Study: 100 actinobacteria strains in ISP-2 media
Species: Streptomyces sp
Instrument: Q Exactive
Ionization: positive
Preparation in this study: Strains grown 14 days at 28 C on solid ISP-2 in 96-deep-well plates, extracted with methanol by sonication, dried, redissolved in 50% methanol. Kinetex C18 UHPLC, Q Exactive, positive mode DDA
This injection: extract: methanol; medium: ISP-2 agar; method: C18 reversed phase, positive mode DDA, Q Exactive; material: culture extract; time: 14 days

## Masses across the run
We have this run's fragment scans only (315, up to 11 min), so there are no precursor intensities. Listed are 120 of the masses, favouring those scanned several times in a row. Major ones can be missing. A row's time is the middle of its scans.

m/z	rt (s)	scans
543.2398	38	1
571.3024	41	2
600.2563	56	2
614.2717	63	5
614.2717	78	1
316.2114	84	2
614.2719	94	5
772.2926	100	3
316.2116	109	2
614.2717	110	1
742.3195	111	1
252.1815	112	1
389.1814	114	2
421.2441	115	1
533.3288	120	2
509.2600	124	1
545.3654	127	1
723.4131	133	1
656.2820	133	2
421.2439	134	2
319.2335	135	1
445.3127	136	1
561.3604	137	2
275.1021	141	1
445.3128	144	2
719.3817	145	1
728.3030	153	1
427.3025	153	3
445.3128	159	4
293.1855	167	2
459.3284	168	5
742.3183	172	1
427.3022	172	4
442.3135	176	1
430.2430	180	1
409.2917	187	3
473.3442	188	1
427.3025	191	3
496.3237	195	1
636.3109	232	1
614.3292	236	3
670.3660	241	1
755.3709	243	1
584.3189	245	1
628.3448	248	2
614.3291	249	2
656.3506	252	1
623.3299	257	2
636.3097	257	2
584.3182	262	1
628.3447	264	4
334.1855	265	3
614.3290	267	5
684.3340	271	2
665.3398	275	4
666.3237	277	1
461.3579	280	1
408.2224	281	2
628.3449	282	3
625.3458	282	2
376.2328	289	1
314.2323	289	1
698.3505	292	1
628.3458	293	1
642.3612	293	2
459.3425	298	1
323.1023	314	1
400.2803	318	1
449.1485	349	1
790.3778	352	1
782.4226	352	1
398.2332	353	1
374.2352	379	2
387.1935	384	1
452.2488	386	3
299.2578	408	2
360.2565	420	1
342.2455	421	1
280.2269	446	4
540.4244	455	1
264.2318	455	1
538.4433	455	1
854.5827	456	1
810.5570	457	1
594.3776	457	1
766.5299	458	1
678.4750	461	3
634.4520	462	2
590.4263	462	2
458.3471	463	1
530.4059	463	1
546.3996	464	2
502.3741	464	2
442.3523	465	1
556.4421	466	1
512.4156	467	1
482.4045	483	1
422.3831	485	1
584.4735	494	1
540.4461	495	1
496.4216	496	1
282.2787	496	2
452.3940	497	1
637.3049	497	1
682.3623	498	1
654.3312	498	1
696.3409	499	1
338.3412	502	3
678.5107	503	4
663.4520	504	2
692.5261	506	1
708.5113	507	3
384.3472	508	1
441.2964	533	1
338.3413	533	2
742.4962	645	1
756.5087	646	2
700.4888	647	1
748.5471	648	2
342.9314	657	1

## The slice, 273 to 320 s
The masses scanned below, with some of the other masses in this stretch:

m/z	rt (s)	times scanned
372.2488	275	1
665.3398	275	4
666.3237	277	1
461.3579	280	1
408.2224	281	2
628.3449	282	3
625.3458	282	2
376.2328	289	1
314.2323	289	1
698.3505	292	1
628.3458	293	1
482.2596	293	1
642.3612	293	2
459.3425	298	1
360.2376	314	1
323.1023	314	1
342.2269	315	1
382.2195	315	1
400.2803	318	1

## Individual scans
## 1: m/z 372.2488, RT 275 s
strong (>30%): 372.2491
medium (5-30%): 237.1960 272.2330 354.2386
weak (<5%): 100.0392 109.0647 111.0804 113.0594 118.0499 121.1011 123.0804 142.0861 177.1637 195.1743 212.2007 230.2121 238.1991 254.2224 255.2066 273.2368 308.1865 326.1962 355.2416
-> Likely formula C18H33N3O5 ([M+H]+, ion C18H34N3O5+). Confidence 0.94.
Peaks:
m/z 100.0392 C4H6NO2+
m/z 111.0804 C7H11O+
m/z 113.0594 C6H9O2+
m/z 121.1011 C9H13+
m/z 123.0804 C8H11O+
m/z 142.0861 C7H12NO2+
m/z 177.1637 C13H21+ loss of C5H13N3O5
m/z 195.1743 C13H23O+ loss of C5H11N3O4
m/z 212.2007 C13H26NO+ loss of C5H8N2O4
m/z 230.2121 C13H28NO2+ loss of C5H6N2O3
m/z 237.1960 C14H25N2O+ loss of C4H9NO4
m/z 254.2224 C14H28N3O+ loss of C4H6O4
m/z 255.2066 C14H27N2O2+ loss of C4H7NO3
m/z 272.2330 C14H30N3O2+ loss of C4H4O3
m/z 308.1865 C17H26NO4+
m/z 326.1962 C17H28NO5+ loss of CH6N2
m/z 354.2386 C18H32N3O4+ loss of H2O
m/z 372.2491 precursor

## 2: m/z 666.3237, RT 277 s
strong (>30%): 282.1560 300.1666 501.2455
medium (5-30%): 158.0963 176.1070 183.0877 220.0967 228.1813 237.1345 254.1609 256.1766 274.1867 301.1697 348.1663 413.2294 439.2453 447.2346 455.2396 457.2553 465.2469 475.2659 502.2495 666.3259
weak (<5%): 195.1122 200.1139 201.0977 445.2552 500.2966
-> Likely formula C33H43N7O8 ([M+H]+, ion C33H44N7O8+). Confidence 0.79.
Peaks:
m/z 158.0963 C11H12N+
m/z 176.1070 C11H14NO+
m/z 183.0877 C7H11N4O2+
m/z 195.1122 C10H15N2O2+
m/z 200.1139 C7H14N5O2+
m/z 201.0977 C7H13N4O3+
m/z 220.0967 C12H14NO3+
m/z 228.1813 C10H22N5O+
m/z 256.1766 C11H22N5O2+
m/z 274.1867 C11H24N5O3+
m/z 447.2346 C21H31N6O5+
m/z 475.2659 C23H35N6O5+ loss of C10H9NO3
m/z 501.2455 C24H33N6O6+ loss of C9H11NO2
m/z 666.3259 precursor

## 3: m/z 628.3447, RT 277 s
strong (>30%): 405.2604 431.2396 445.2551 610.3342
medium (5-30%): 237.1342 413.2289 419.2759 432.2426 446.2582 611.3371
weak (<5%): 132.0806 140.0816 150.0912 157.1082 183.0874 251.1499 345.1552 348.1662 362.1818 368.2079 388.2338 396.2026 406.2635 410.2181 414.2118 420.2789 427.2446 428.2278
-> Tentative composition C31H46N7O7+. Confidence 0.83. Class: Carboxylic acids and derivatives.
Peaks:
m/z 362.1818 C17H24N5O4+
m/z 431.2396 C21H31N6O4+ loss of C10H15NO3
m/z 445.2551 C22H33N6O4+ loss of C9H13NO3
m/z 610.3342 C31H44N7O6+ loss of H2O

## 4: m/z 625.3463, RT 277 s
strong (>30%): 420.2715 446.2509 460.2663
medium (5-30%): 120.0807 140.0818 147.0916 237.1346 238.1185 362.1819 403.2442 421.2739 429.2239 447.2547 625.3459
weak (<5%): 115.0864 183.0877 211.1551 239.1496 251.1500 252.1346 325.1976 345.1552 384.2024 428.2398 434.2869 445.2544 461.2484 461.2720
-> By mass alone: 147.0916 C9H11N2+, 140.0818 C6H10N3O+, 120.0807 C8H10N+. No confident formula. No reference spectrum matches.

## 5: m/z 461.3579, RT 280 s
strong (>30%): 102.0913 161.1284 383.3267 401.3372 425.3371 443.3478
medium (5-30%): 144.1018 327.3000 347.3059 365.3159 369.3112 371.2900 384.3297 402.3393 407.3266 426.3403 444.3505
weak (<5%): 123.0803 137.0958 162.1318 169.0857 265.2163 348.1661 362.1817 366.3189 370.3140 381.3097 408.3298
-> Likely formula C24H48N2O6 ([M+H]+, ion C24H49N2O6+). Confidence 0.98. Class: Fatty Acyls.
Peaks:
m/z 102.0913 C5H12NO+
m/z 123.0803 C8H11O+
m/z 144.1018 C7H14NO2+
m/z 161.1284 C7H17N2O2+
m/z 327.3000 C19H39N2O2+ loss of C5H10O4
m/z 347.3059 C22H39N2O+
m/z 365.3159 C22H41N2O2+
m/z 369.3112 C21H41N2O3+ loss of C3H8O3
m/z 371.2900 C20H39N2O4+ loss of C4H10O2
m/z 383.3267 C22H43N2O3+ loss of C2H6O3
m/z 401.3372 C22H45N2O4+ loss of C2H4O2
m/z 407.3266 C24H43N2O3+ loss of 3 H2O
m/z 425.3371 C24H45N2O4+ loss of 2 H2O
m/z 443.3478 C24H47N2O5+ loss of H2O

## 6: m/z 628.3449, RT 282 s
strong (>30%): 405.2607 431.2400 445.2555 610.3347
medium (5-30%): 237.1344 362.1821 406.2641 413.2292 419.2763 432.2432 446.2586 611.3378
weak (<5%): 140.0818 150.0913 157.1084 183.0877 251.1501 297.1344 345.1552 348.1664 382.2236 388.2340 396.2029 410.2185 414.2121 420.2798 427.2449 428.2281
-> Tentative composition C31H46N7O7+. Confidence 0.82. Class: Carboxylic acids and derivatives. A better scan would help confirm this.
Peaks:
m/z 140.0818 C6H10N3O+
m/z 362.1821 C17H24N5O4+
m/z 431.2400 C21H31N6O4+ loss of C10H15NO3
m/z 445.2555 C22H33N6O4+ loss of C9H13NO3
m/z 610.3347 C31H44N7O6+ loss of H2O

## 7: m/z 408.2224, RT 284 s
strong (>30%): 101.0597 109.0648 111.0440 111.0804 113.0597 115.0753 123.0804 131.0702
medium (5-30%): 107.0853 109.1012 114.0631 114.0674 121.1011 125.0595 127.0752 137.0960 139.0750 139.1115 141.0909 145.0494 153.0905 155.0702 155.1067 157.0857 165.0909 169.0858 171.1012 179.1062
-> Likely formula C18H30O9 ([M+NH4]+, ion C18H34NO9+). Confidence 0.76.
Peaks:
m/z 101.0597 C5H9O2+
m/z 107.0853 C8H11+
m/z 109.0648 C7H9O+
m/z 109.1012 C8H13+
m/z 111.0440 C6H7O2+
m/z 111.0804 C7H11O+
m/z 113.0597 C6H9O2+
m/z 115.0753 C6H11O2+
m/z 121.1011 C9H13+
m/z 123.0804 C8H11O+
m/z 125.0595 C7H9O2+
m/z 127.0752 C7H11O2+
m/z 131.0702 C6H11O3+
m/z 137.0960 C9H13O+
m/z 139.0750 C8H11O2+
m/z 139.1115 C9H15O+
m/z 141.0909 C8H13O2+
m/z 145.0494 C6H9O4+
m/z 153.0905 C9H13O2+
m/z 155.0702 C8H11O3+
m/z 155.1067 C9H15O2+
m/z 157.0857 C8H13O3+
m/z 165.0909 C10H13O2+
m/z 169.0858 C9H13O3+
m/z 171.1012 C9H15O3+
m/z 179.1062 C11H15O2+

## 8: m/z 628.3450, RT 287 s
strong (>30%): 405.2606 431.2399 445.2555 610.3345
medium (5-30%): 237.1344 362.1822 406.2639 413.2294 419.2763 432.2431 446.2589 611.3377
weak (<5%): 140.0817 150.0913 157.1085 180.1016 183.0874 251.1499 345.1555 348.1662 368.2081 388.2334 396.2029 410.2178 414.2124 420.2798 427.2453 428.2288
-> Tentative composition C31H46N7O7+. A better scan would help confirm this. Confidence 0.81.
Peaks:
m/z 362.1822 C17H24N5O4+
m/z 431.2399 C21H31N6O4+ loss of C10H15NO3
m/z 445.2555 C22H33N6O4+ loss of C9H13NO3
m/z 610.3345 C31H44N7O6+ loss of H2O

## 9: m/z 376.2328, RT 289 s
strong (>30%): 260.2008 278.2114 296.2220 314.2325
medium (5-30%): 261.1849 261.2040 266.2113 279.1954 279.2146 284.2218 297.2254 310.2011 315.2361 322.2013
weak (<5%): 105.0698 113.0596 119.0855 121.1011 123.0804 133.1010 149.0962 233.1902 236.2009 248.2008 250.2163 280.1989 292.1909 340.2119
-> Tentative composition C18H34NO7+. Confidence 0.65.
Peaks:
m/z 123.0804 C8H11O+
m/z 233.1902 C16H25O+
m/z 260.2008 C17H26NO+
m/z 261.1849 C17H25O2+
m/z 266.2113 C16H28NO2+ loss of C2H6O5
m/z 278.2114 C17H28NO2+
m/z 279.1954 C17H27O3+
m/z 284.2218 C16H30NO3+ loss of C2H4O4
m/z 296.2220 C17H30NO3+ loss of CH4O4
m/z 310.2011 C17H28NO4+
m/z 314.2325 C17H32NO4+ loss of CH2O3
m/z 322.2013 C18H28NO4+ loss of 3 H2O

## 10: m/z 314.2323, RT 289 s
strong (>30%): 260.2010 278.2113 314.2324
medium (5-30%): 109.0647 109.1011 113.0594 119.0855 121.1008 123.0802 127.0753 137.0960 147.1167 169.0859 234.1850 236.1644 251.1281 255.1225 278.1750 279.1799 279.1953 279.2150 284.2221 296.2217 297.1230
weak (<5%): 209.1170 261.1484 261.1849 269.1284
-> Ion formula C17H32NO4+; adduct and structure open. Confidence 0.93.
Peaks:
m/z 109.0647 C7H9O+
m/z 109.1011 C8H13+
m/z 113.0594 C6H9O2+
m/z 119.0855 C9H11+
m/z 121.1008 C9H13+ loss of C8H19NO4
m/z 123.0802 C8H11O+ loss of C9H21NO3
m/z 127.0753 C7H11O2+ loss of C10H21NO2
m/z 137.0960 C9H13O+ loss of C8H19NO3
m/z 147.1167 C11H15+
m/z 169.0859 C9H13O3+ loss of C8H19NO
m/z 234.1850 C15H24NO+
m/z 236.1644 C14H22NO2+
m/z 260.2010 C17H26NO+ loss of 3 H2O
m/z 261.1849 C17H25O2+ loss of 2 H2O + NH3
m/z 278.2113 C17H28NO2+ loss of 2 H2O
m/z 279.1953 C17H27O3+ loss of H2O + NH3
m/z 284.2221 C16H30NO3+ loss of CH2O
m/z 296.2217 C17H30NO3+ loss of H2O
m/z 314.2324 precursor

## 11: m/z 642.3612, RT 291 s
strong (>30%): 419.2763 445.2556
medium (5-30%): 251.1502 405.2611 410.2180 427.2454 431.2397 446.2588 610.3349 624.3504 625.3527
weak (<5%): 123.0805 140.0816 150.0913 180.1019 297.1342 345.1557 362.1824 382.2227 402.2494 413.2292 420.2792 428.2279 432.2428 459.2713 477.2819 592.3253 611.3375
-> Likely formula C32H47N7O7 ([M+H]+, ion C32H48N7O7+). Confidence 0.79.
Peaks:
m/z 431.2397 C21H31N6O4+
m/z 445.2556 C22H33N6O4+ loss of C10H15NO3
m/z 610.3349 C31H44N7O6+ loss of CH4O
m/z 624.3504 C32H46N7O6+ loss of H2O

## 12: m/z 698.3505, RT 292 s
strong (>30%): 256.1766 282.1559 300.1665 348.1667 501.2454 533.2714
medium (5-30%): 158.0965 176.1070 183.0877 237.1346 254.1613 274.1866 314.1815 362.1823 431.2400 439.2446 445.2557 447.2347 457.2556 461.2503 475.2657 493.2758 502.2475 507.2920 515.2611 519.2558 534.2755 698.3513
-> By mass alone: 158.0965 C11H12N+. No confident formula. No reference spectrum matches.

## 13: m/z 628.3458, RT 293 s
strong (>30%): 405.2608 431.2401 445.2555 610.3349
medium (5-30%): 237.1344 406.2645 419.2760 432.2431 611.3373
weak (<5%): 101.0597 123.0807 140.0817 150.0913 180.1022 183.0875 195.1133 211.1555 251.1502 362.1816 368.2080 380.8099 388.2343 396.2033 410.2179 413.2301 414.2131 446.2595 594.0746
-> Tentative composition C31H46N7O7+. A better scan would help confirm this. Confidence 0.80.
Peaks:
m/z 362.1816 C17H24N5O4+
m/z 431.2401 C21H31N6O4+ loss of C10H15NO3
m/z 445.2555 C22H33N6O4+ loss of C9H13NO3
m/z 610.3349 C31H44N7O6+ loss of H2O

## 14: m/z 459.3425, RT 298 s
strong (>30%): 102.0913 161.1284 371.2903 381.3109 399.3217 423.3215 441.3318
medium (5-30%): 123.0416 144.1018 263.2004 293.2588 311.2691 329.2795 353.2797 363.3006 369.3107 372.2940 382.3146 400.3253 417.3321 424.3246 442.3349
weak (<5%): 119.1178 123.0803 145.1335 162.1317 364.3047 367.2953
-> Likely formula C24H46N2O6 ([M+H]+, ion C24H47N2O6+). Confidence 0.79.
Peaks:
m/z 102.0913 C5H12NO+
m/z 144.1018 C7H14NO2+
m/z 161.1284 C7H17N2O2+
m/z 293.2588 C18H33N2O+ loss of C6H14O5
m/z 311.2691 C18H35N2O2+ loss of C6H12O4
m/z 329.2795 C18H37N2O3+ loss of C6H10O3
m/z 353.2797 C20H37N2O3+ loss of C4H10O3
m/z 363.3006 C22H39N2O2+
m/z 367.2953 C21H39N2O3+ loss of C3H8O3
m/z 369.3107 C21H41N2O3+ loss of C3H6O3
m/z 371.2903 C20H39N2O4+ loss of C4H8O2
m/z 381.3109 C22H41N2O3+ loss of C2H6O3
m/z 399.3217 C22H43N2O4+ loss of C2H4O2
m/z 417.3321 C22H45N2O5+ loss of C2H2O
m/z 423.3215 C24H43N2O4+ loss of 2 H2O
m/z 441.3318 C24H45N2O5+ loss of H2O

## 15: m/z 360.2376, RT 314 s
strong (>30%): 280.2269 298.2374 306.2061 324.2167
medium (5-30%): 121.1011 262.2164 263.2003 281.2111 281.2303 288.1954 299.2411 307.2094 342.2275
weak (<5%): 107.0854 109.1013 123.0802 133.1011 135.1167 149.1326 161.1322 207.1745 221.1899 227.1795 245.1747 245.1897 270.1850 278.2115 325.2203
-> Likely formula C18H33NO6 ([M+H]+, ion C18H34NO6+). Confidence 0.99.
Peaks:
m/z 107.0854 C8H11+
m/z 121.1011 C9H13+
m/z 135.1167 C10H15+
m/z 221.1899 C15H25O+ loss of C3H9NO5
m/z 262.2164 C17H28NO+
m/z 263.2003 C17H27O2+
m/z 280.2269 C17H30NO2+ loss of CH4O4
m/z 281.2111 C17H29O3+ loss of CH5NO3
m/z 288.1954 C18H26NO2+
m/z 298.2374 C17H32NO3+ loss of CH2O3
m/z 306.2061 C18H28NO3+ loss of 3 H2O
m/z 324.2167 C18H30NO4+ loss of 2 H2O
m/z 342.2275 C18H32NO5+ loss of H2O

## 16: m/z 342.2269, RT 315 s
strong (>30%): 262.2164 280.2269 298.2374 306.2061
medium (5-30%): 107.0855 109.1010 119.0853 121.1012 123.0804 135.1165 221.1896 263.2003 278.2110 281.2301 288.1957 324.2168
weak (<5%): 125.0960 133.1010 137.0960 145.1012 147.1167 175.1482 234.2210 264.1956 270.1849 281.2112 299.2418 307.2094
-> Appears at about the same time as scan 15, and together they fit one molecule, C18H33NO6, as [M+H]+ there and [M+H-H2O]+ here. The ion is then C18H32NO5+.
Peaks:
m/z 107.0855 C8H11+
m/z 109.1010 C8H13+
m/z 119.0853 C9H11+
m/z 121.1012 C9H13+
m/z 123.0804 C8H11O+
m/z 133.1010 C10H13+
m/z 135.1165 C10H15+
m/z 137.0960 C9H13O+
m/z 145.1012 C11H13+
m/z 147.1167 C11H15+ loss of C7H17NO5
m/z 175.1482 C13H19+ loss of C5H13NO5
m/z 221.1896 C15H25O+ loss of C3H7NO4
m/z 262.2164 C17H28NO+ loss of CH4O4
m/z 263.2003 C17H27O2+ loss of CH5NO3
m/z 270.1849 C18H24NO+
m/z 278.2110 C17H28NO2+ loss of CH2O2 + H2O
m/z 280.2269 C17H30NO2+ loss of CH2O3
m/z 288.1957 C18H26NO2+ loss of 3 H2O
m/z 298.2374 C17H32NO3+ loss of CO2
m/z 306.2061 C18H28NO3+ loss of 2 H2O
m/z 324.2168 C18H30NO4+ loss of H2O

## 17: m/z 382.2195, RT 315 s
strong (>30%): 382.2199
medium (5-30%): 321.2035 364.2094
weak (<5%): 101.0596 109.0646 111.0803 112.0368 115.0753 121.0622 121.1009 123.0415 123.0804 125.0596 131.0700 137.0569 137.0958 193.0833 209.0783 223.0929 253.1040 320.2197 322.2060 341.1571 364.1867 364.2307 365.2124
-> Comes out with scan 15, and together they fit one molecule, C18H33NO6, as [M+H]+ there and [M+Na]+ here. That would make the ion C18H33NNaO6+.
Peaks:
m/z 101.0596 C5H9O2+
m/z 109.0646 C7H9O+
m/z 111.0803 C7H11O+
m/z 112.0368 C3H7NNaO2+
m/z 115.0753 C6H11O2+
m/z 121.0622 C6H10NaO+
m/z 121.1009 C9H13+
m/z 123.0415 C5H8NaO2+
m/z 123.0804 C8H11O+
m/z 125.0596 C7H9O2+
m/z 131.0700 C6H11O3+
m/z 137.0569 C6H10NaO2+
m/z 137.0958 C9H13O+
m/z 193.0833 C9H14NaO3+ loss of C9H19NO3
m/z 209.0783 C9H14NaO4+ loss of C9H19NO2
m/z 223.0929 C10H16NaO4+ loss of C8H17NO2
m/z 253.1040 C11H18NaO5+ loss of C7H15NO
m/z 320.2197 C17H31NNaO3+ loss of CH2O3
m/z 321.2035 C17H30NaO4+ loss of CH3NO2
m/z 364.2094 C18H31NNaO5+ loss of H2O
m/z 382.2199 precursor

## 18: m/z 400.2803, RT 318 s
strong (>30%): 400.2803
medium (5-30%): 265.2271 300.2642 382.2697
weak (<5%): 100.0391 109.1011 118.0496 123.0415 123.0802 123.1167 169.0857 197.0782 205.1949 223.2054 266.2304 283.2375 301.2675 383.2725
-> Tentative composition C20H38N3O5+. Confidence 0.73.
Peaks:
m/z 100.0391 C4H6NO2+
m/z 118.0496 C4H8NO3+
m/z 123.0802 C8H11O+
m/z 205.1949 C15H25+ loss of C5H13N3O5
m/z 223.2054 C15H27O+ loss of C5H11N3O4
m/z 265.2271 C16H29N2O+ loss of C4H9NO4
m/z 283.2375 C16H31N2O2+ loss of C4H7NO3
m/z 300.2642 C16H34N3O2+ loss of C4H4O3
m/z 382.2697 C20H36N3O4+ loss of H2O
m/z 400.2803 precursor

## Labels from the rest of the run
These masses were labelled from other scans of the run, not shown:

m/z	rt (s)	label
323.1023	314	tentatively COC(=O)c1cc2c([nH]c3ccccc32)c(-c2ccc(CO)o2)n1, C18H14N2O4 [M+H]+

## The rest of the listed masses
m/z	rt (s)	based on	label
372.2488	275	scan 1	probably C18H33N3O5 [M+H]+
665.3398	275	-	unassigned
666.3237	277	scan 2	probably C33H43N7O8 [M+H]+
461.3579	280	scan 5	probably C24H48N2O6 [M+H]+
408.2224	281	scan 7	probably C18H30O9 [M+NH4]+
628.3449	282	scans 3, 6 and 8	tentatively C31H46N7O7+
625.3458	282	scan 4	unassigned
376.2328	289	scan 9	tentatively C18H34NO7+
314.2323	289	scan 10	C17H32NO4+
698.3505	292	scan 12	unassigned
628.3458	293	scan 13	tentatively C31H46N7O7+
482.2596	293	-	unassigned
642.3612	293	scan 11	probably C32H47N7O7 [M+H]+
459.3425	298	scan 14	probably C24H46N2O6 [M+H]+
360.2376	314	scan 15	probably C18H33NO6 [M+H]+
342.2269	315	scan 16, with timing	probably [M+H-H2O]+ of the molecule that gives 360.2376 (C18H33NO6)
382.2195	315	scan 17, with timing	probably [M+Na]+ of the molecule that gives 360.2376 (C18H33NO6)
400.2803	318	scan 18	tentatively C20H38N3O5+

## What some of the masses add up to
- At 314 s, 3 masses probably come from one molecule, C18H33NO6: 360.2376 [M+H]+, 382.2195 [M+Na]+ and 342.2269 [M+H-H2O]+.